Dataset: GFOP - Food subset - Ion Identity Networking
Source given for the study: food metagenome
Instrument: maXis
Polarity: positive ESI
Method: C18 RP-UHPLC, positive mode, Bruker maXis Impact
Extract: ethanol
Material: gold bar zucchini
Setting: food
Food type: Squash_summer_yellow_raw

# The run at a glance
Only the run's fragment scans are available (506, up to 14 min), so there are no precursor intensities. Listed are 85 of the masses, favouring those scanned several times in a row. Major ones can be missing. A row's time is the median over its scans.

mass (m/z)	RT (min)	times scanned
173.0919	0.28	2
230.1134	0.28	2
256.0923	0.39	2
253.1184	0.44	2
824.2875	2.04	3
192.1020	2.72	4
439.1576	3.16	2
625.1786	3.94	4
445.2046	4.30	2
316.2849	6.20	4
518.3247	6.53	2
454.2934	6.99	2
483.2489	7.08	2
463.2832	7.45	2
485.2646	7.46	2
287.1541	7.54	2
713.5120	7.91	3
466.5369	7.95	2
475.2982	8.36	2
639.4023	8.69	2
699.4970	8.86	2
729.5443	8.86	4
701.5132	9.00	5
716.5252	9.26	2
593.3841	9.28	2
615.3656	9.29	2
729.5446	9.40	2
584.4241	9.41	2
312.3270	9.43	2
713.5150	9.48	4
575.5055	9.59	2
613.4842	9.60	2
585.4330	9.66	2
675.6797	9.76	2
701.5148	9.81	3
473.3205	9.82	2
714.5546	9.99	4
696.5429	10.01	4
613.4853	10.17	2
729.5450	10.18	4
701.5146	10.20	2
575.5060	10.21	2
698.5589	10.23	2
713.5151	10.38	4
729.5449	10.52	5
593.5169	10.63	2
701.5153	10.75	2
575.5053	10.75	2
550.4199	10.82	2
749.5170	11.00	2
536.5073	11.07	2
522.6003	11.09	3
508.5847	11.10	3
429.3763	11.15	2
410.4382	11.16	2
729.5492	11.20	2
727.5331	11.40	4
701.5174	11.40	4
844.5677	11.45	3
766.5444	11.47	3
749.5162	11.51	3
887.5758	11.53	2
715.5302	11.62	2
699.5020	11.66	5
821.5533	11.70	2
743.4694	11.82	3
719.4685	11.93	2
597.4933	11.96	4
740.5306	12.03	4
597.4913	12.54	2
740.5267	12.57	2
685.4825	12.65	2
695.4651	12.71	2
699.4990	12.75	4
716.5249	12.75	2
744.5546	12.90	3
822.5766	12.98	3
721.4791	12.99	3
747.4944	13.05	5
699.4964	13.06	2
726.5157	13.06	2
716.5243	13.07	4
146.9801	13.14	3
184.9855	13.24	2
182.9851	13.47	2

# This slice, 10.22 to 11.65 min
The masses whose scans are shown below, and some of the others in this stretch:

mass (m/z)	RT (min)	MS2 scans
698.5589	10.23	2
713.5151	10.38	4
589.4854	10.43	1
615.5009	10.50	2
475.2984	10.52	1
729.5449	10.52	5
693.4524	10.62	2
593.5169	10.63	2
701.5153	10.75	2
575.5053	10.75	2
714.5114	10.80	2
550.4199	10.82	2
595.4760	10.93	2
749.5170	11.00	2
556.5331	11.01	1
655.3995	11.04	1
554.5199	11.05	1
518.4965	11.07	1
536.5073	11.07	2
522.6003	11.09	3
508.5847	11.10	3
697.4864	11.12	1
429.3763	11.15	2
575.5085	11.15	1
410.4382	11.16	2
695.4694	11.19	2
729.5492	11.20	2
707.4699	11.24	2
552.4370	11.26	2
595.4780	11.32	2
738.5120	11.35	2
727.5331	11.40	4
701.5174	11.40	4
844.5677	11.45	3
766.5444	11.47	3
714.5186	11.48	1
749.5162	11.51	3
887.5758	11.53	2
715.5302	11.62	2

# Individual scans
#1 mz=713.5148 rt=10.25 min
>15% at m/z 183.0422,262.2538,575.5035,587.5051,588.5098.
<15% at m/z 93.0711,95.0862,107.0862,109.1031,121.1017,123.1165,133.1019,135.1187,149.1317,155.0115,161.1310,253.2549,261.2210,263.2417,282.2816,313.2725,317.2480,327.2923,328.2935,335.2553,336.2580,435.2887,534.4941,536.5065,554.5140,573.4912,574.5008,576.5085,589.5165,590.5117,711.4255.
Likely formula C40H73O8P ([M+H]+, ion C40H74O8P+). Confidence 0.95. Class: Glycerophospholipids.
Peak formulas, by exact mass: 589.5165: C38H69O4+; 587.5051: C38H67O4+; 575.5035: C37H67O4+; 573.4912: C37H65O4+; 261.2210: C18H29O+; 183.0422: C5H12O5P+; 155.0115: C3H8O5P+; 121.1017: C9H13+; 95.0862: C7H11+

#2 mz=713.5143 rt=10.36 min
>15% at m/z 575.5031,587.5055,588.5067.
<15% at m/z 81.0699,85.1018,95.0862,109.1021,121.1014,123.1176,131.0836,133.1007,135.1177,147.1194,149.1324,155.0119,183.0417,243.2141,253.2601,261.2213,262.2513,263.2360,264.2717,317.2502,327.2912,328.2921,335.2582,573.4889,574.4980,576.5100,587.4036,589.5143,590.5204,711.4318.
Likely formula C40H73O8P ([M+H]+, ion C40H74O8P+). Confidence 0.96. Class: Glycerophospholipids.
Peak formulas, by exact mass: 587.5055: C38H67O4+; 575.5031: C37H67O4+; 573.4889: C37H65O4+; 335.2582: C21H35O3+; 327.2912: C20H39O3+; 261.2213: C18H29O+; 183.0417: C5H12O5P+; 121.1014: C9H13+; 109.1021: C8H13+

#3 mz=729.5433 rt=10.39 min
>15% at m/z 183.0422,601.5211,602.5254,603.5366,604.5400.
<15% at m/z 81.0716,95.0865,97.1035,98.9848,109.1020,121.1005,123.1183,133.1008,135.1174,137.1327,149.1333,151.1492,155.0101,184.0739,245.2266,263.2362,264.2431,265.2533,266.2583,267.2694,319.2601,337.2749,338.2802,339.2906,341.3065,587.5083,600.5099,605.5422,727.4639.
[M+H]+ of C41H77O8P; a weak lead is CCCCCC=CCC=CCCCCCCCC(=O)OC(COC(=O)CCCCCCCCCCCCCCCCC)COP(=O)(O)OCC or something close to it. Confidence 0.63.
Peak formulas, by exact mass: 603.5366: C39H71O4+; 601.5211: C39H69O4+; 600.5099: C39H68O4+•; 341.3065: C21H41O3+; 339.2906: C21H39O3+; 337.2749: C21H37O3+; 265.2533: C18H33O+; 263.2362: C18H31O+; 183.0422: C5H12O5P+; 109.1020: C8H13+; 95.0865: C7H11+

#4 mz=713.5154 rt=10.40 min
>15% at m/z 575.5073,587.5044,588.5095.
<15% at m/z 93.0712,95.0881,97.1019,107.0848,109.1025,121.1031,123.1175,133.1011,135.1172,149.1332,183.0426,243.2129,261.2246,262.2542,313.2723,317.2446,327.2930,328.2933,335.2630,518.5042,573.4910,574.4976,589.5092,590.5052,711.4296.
Likely formula C40H73O8P ([M+H]+, ion C40H74O8P+). Confidence 0.97. Class: Glycerophospholipids.
Peak formulas, by exact mass: 587.5044: C38H67O4+; 575.5073: C37H67O4+; 573.4910: C37H65O4+; 183.0426: C5H12O5P+; 123.1175: C9H15+

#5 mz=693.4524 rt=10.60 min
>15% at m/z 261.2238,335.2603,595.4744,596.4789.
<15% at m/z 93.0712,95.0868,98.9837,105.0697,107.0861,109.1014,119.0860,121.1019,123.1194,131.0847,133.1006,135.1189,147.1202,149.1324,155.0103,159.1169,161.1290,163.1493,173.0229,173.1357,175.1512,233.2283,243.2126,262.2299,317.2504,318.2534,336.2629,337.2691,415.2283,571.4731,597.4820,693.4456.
Probably PA 36:6, C39H65O8P, as [M+H]+. Confidence 0.74.
Peak formulas, by exact mass: 693.4456: C39H66O8P+ precursor; 595.4744: C39H63O4+ (H3PO4 lost); 335.2603: C21H35O3+; 243.2126: C18H27+; 163.1493: C12H19+; 159.1169: C12H15+; 149.1324: C11H17+; 133.1006: C10H13+; 131.0847: C10H11+; 121.1019: C9H13+; 109.1014: C8H13+; 107.0861: C8H11+

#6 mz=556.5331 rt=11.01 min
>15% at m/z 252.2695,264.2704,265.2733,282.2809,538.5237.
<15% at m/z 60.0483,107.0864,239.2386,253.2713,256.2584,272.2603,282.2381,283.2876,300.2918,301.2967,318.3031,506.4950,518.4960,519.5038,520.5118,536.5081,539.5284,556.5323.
Tentatively the lipid Cer 34:0;O3 (C34H69NO4, [M+H]+). Confidence 0.59.
Peak formulas, by exact mass: 556.5323: C34H70NO4+ precursor; 538.5237: C34H68NO3+ (H2O lost); 300.2918: C18H38NO2+; 282.2809: C18H36NO+; 272.2603: C16H34NO2+; 264.2704: C18H34N+; 252.2695: C17H34N+

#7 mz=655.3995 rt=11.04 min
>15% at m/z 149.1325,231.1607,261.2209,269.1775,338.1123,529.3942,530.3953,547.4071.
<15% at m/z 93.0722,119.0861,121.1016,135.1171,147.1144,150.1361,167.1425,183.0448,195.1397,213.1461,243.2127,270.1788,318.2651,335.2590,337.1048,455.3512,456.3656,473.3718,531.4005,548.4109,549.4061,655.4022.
Low-mass fragments fit 149.1325 C11H17+, 121.1016 C9H13+, 119.0861 C9H11+. No formula scored well. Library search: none.

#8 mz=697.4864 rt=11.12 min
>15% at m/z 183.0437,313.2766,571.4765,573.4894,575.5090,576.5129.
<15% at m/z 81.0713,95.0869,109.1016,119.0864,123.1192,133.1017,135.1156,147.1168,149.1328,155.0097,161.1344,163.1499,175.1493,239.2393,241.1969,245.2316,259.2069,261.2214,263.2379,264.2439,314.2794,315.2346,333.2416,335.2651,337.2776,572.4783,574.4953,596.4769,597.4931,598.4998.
Low-mass fragments fit 147.1168 C11H15+, 133.1017 C10H13+, 109.1016 C8H13+. No formula scored well. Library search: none.

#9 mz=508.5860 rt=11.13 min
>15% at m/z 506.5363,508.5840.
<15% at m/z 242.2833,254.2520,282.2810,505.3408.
Best ion formula, uncertain: C35H74N+. A better scan would help confirm this.

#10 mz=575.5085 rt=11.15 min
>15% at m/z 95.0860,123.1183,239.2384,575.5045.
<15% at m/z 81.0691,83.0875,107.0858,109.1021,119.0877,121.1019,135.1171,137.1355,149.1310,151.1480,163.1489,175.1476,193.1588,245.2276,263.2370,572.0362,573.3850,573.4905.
Best ion formula, uncertain: C37H67O4+. Confidence 0.56.
Peak formulas, by exact mass: 575.5045: C37H67O4+ precursor; 263.2370: C18H31O+; 245.2276: C18H29+; 239.2384: C16H31O+; 193.1588: C13H21O+; 175.1476: C13H19+; 163.1489: C12H19+; 151.1480: C11H19+; 121.1019: C9H13+; 109.1021: C8H13+; 107.0858: C8H11+; 95.0860: C7H11+; 81.0691: C6H9+

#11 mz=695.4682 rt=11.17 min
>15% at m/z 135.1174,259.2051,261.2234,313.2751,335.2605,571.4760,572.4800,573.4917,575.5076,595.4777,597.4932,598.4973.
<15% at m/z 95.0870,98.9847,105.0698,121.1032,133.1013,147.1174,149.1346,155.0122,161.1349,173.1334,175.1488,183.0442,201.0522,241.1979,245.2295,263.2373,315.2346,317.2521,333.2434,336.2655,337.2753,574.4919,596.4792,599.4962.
Best ion formula, uncertain: C37H69NaO8P+. This ion alone may not settle the call.

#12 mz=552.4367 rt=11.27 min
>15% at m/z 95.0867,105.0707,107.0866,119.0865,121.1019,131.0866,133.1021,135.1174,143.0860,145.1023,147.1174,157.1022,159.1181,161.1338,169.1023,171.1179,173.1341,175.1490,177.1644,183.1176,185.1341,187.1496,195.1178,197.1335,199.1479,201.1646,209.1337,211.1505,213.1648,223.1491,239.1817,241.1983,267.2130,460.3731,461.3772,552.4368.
Low-mass fragments fit 171.1179 C13H15+, 169.1023 C13H13+, 159.1181 C12H15+, 157.1022 C12H13+, 147.1174 C11H15+, 145.1023 C11H13+, 143.0860 C11H11+, 133.1021 C10H13+, 131.0866 C10H11+, 121.1019 C9H13+, 119.0865 C9H11+, 107.0866 C8H11+, 105.0707 C8H9+, 95.0867 C7H11+. No formula scored well. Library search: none.

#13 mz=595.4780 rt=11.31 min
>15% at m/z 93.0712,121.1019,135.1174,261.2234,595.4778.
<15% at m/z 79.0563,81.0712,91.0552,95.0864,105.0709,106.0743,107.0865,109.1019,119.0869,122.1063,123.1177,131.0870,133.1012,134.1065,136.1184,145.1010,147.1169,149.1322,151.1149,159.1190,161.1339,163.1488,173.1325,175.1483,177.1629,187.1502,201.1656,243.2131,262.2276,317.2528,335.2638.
Low-mass fragments fit 173.1325 C13H17+, 163.1488 C12H19+, 149.1322 C11H17+, 147.1169 C11H15+, 145.1010 C11H13+, 133.1012 C10H13+, 123.1177 C9H15+, 121.1019 C9H13+, 109.1019 C8H13+, 107.0865 C8H11+, 105.0709 C8H9+, 95.0864 C7H11+, 91.0552 C7H7+. Possible markers: 91.0552 (benzyl or tropylium). No formula scored well. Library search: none.

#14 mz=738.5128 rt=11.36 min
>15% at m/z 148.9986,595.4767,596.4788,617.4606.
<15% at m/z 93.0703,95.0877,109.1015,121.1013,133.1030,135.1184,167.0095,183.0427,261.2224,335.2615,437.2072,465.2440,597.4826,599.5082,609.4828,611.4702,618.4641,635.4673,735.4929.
Best ion formula, uncertain: C41H73NO8P+. Confidence 0.71.
Peak formulas, by exact mass: 617.4606: C37H64NO4P+•; 595.4767: C39H63O4+; 465.2440: C25H38O6P+; 261.2224: C18H29O+; 183.0427: C5H12O5P+; 121.1013: C9H13+

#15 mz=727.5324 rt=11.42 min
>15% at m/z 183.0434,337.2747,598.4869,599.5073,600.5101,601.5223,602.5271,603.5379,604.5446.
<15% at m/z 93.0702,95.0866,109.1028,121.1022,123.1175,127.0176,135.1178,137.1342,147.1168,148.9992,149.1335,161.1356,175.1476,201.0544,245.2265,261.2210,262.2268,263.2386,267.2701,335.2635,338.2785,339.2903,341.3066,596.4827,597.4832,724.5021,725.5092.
[M+H]+ of C41H75O8P; a weak lead is CCCCCC=CCC=CCCCCCCCC(=O)OC(COC(=O)CCCCCCCC=CCCCCCCCC)COP(=O)(O)OCC or something close to it. Confidence 0.58.
Peak formulas, by exact mass: 604.5446: C39H72O4+•; 603.5379: C39H71O4+; 601.5223: C39H69O4+; 599.5073: C39H67O4+; 596.4827: C39H64O4+•; 341.3066: C21H41O3+; 339.2903: C21H39O3+; 337.2747: C21H37O3+; 267.2701: C18H35O+; 263.2386: C18H31O+; 261.2210: C18H29O+; 245.2265: C18H29+; 201.0544: C12H9O3+; 183.0434: C12H7O2+; 175.1476: C13H19+; 149.1335: C11H17+; 148.9992: C4H6O4P+; 147.1168: C11H15+; 123.1175: C9H15+; 121.1022: C9H13+; 95.0866: C7H11+; 93.0702: C7H9+

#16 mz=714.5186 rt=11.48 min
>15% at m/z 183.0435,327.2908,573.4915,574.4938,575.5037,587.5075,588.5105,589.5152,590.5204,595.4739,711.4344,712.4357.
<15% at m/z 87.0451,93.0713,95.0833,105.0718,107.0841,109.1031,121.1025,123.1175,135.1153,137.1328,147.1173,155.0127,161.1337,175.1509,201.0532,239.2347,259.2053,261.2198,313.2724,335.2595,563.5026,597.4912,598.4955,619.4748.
Low-mass fragments fit 161.1337 C12H17+, 147.1173 C11H15+, 123.1175 C9H15+, 87.0451 C4H7O2+. No formula scored well. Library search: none.

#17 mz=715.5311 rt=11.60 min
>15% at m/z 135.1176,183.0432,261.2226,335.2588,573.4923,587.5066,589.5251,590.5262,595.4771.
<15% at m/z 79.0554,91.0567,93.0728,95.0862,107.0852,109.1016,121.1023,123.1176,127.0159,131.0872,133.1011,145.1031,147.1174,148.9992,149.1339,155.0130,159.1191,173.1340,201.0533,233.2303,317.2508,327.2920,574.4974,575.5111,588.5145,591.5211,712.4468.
Low-mass fragments fit 147.1174 C11H15+, 133.1011 C10H13+, 123.1176 C9H15+, 121.1023 C9H13+, 109.1016 C8H13+, 107.0852 C8H11+, 95.0862 C7H11+. No formula scored well. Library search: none.

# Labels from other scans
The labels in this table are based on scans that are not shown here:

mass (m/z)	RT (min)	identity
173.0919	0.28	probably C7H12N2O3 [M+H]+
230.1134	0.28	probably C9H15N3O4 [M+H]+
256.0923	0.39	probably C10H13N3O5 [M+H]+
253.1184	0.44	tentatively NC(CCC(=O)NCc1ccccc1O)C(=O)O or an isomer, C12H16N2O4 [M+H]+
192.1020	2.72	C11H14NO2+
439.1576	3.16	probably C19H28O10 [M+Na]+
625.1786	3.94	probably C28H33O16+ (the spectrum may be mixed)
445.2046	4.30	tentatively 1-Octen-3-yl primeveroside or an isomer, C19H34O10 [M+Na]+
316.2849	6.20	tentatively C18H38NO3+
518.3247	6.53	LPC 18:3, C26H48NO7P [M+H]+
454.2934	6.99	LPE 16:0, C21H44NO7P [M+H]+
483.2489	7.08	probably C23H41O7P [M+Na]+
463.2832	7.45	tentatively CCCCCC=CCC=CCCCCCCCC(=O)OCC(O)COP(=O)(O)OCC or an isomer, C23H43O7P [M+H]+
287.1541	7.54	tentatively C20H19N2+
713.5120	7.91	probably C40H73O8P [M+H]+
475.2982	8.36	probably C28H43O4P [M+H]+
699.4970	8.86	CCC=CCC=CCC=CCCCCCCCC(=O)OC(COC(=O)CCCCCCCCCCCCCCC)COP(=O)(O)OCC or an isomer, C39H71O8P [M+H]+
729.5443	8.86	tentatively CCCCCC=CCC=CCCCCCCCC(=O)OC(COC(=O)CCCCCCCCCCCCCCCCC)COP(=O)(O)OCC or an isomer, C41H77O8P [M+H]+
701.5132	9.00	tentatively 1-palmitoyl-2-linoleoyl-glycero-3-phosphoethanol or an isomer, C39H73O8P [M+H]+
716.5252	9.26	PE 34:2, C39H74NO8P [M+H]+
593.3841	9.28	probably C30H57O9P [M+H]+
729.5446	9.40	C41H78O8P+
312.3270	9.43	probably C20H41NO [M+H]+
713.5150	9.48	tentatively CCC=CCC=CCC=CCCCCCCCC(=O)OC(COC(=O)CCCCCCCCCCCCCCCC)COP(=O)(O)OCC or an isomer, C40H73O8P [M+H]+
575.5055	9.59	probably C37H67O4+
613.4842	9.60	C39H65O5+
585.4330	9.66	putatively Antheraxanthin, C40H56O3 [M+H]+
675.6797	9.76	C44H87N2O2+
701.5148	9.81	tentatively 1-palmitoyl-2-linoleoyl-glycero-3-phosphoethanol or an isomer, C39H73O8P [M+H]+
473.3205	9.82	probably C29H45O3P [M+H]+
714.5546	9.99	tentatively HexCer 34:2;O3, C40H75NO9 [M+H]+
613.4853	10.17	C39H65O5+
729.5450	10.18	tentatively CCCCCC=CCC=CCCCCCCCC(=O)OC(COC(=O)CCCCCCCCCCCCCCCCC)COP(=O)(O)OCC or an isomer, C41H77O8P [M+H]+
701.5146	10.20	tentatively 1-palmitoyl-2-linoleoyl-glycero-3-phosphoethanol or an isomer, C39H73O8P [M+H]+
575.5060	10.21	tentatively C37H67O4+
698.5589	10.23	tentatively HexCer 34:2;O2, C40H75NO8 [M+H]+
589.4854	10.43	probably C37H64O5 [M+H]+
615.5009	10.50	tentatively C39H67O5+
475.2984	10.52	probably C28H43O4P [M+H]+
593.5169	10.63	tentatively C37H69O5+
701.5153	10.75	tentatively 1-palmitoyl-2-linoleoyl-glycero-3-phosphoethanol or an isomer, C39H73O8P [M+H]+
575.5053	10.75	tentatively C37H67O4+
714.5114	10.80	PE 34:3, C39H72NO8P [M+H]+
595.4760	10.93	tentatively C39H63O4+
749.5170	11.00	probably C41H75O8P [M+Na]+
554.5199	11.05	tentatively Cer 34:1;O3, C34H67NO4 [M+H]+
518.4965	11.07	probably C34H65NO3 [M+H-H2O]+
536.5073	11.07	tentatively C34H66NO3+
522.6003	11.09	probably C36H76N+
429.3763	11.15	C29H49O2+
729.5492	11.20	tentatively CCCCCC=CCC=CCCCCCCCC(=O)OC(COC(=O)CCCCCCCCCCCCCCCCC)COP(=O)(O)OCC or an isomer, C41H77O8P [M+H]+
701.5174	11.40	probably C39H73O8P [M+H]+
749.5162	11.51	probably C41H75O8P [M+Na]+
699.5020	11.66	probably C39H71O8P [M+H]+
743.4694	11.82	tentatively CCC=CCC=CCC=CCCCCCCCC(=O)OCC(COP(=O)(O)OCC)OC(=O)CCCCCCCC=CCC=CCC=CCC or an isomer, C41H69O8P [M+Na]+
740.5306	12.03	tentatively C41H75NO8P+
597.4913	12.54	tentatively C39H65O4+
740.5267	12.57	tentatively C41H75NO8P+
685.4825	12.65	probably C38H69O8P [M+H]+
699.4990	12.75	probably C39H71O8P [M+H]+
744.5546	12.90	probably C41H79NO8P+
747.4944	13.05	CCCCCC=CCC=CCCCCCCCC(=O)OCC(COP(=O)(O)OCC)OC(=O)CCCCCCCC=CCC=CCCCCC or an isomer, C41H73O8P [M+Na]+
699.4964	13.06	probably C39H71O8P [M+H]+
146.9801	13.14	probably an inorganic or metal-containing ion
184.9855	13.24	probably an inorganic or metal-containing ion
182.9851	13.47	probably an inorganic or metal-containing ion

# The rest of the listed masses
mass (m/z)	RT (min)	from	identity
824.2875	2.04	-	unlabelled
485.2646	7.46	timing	probably [M+Na]+ of the molecule that gives 463.2832 (tentatively CCCCCC=CCC=CCCCCCCCC(=O)OCC(O)COP(=O)(O)OCC or an isomer)
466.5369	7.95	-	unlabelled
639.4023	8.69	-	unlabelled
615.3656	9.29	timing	probably [M+Na]+ of the molecule that gives 593.3841 (C30H57O9P)
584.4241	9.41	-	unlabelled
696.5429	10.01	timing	probably [M+H-H2O]+ of the molecule that gives 714.5546 (tentatively HexCer 34:2;O3)
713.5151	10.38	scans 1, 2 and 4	probably C40H73O8P [M+H]+
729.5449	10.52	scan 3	tentatively CCCCCC=CCC=CCCCCCCCC(=O)OC(COC(=O)CCCCCCCCCCCCCCCCC)COP(=O)(O)OCC or an isomer, C41H77O8P [M+H]+
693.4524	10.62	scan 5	likely PA 36:6, C39H65O8P [M+H]+
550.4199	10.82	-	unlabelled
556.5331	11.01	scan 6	tentatively Cer 34:0;O3, C34H69NO4 [M+H]+
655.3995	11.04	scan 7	unlabelled
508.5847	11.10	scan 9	tentatively C35H74N+
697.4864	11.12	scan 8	unlabelled
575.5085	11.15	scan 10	tentatively C37H67O4+
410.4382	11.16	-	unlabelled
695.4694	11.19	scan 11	tentatively C37H69NaO8P+
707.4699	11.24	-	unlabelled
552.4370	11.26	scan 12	unlabelled
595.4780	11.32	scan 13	unlabelled
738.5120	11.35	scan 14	tentatively C41H73NO8P+
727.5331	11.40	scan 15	tentatively CCCCCC=CCC=CCCCCCCCC(=O)OC(COC(=O)CCCCCCCC=CCCCCCCCC)COP(=O)(O)OCC or an isomer, C41H75O8P [M+H]+
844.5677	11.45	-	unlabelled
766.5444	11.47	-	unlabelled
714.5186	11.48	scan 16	unlabelled
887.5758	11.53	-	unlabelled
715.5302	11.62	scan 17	unlabelled
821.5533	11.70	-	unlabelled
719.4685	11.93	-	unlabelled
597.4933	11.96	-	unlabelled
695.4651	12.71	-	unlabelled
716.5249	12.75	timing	probably [M+NH4]+ of the molecule that gives 699.4990 (C39H71O8P)
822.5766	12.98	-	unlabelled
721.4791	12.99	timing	probably [M+Na]+ of the molecule that gives 699.4964 (C39H71O8P)
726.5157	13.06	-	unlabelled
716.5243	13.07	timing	probably [M+NH4]+ of the molecule that gives 699.4964 (C39H71O8P)

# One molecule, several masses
- At 7.45 min, 2 masses probably come from one molecule, tentatively CCCCCC=CCC=CCCCCCCCC(=O)OCC(O)COP(=O)(O)OCC or an isomer (C23H43O7P): 463.2832 [M+H]+ and 485.2646 [M+Na]+.
- At 9.28 min, 2 masses probably come from one molecule, C30H57O9P: 593.3841 [M+H]+ and 615.3656 [M+Na]+.
- At 9.99 min, 2 masses probably come from one molecule, tentatively HexCer 34:2;O3 (C40H75NO9): 714.5546 [M+H]+ and 696.5429 [M+H-H2O]+.
- At 12.75 min, 2 masses probably come from one molecule, C39H71O8P: 699.4990 [M+H]+ and 716.5249 [M+NH4]+.
- At 13.06 min, 3 masses probably come from one molecule, C39H71O8P: 699.4964 [M+H]+, 721.4791 [M+Na]+ and 716.5243 [M+NH4]+.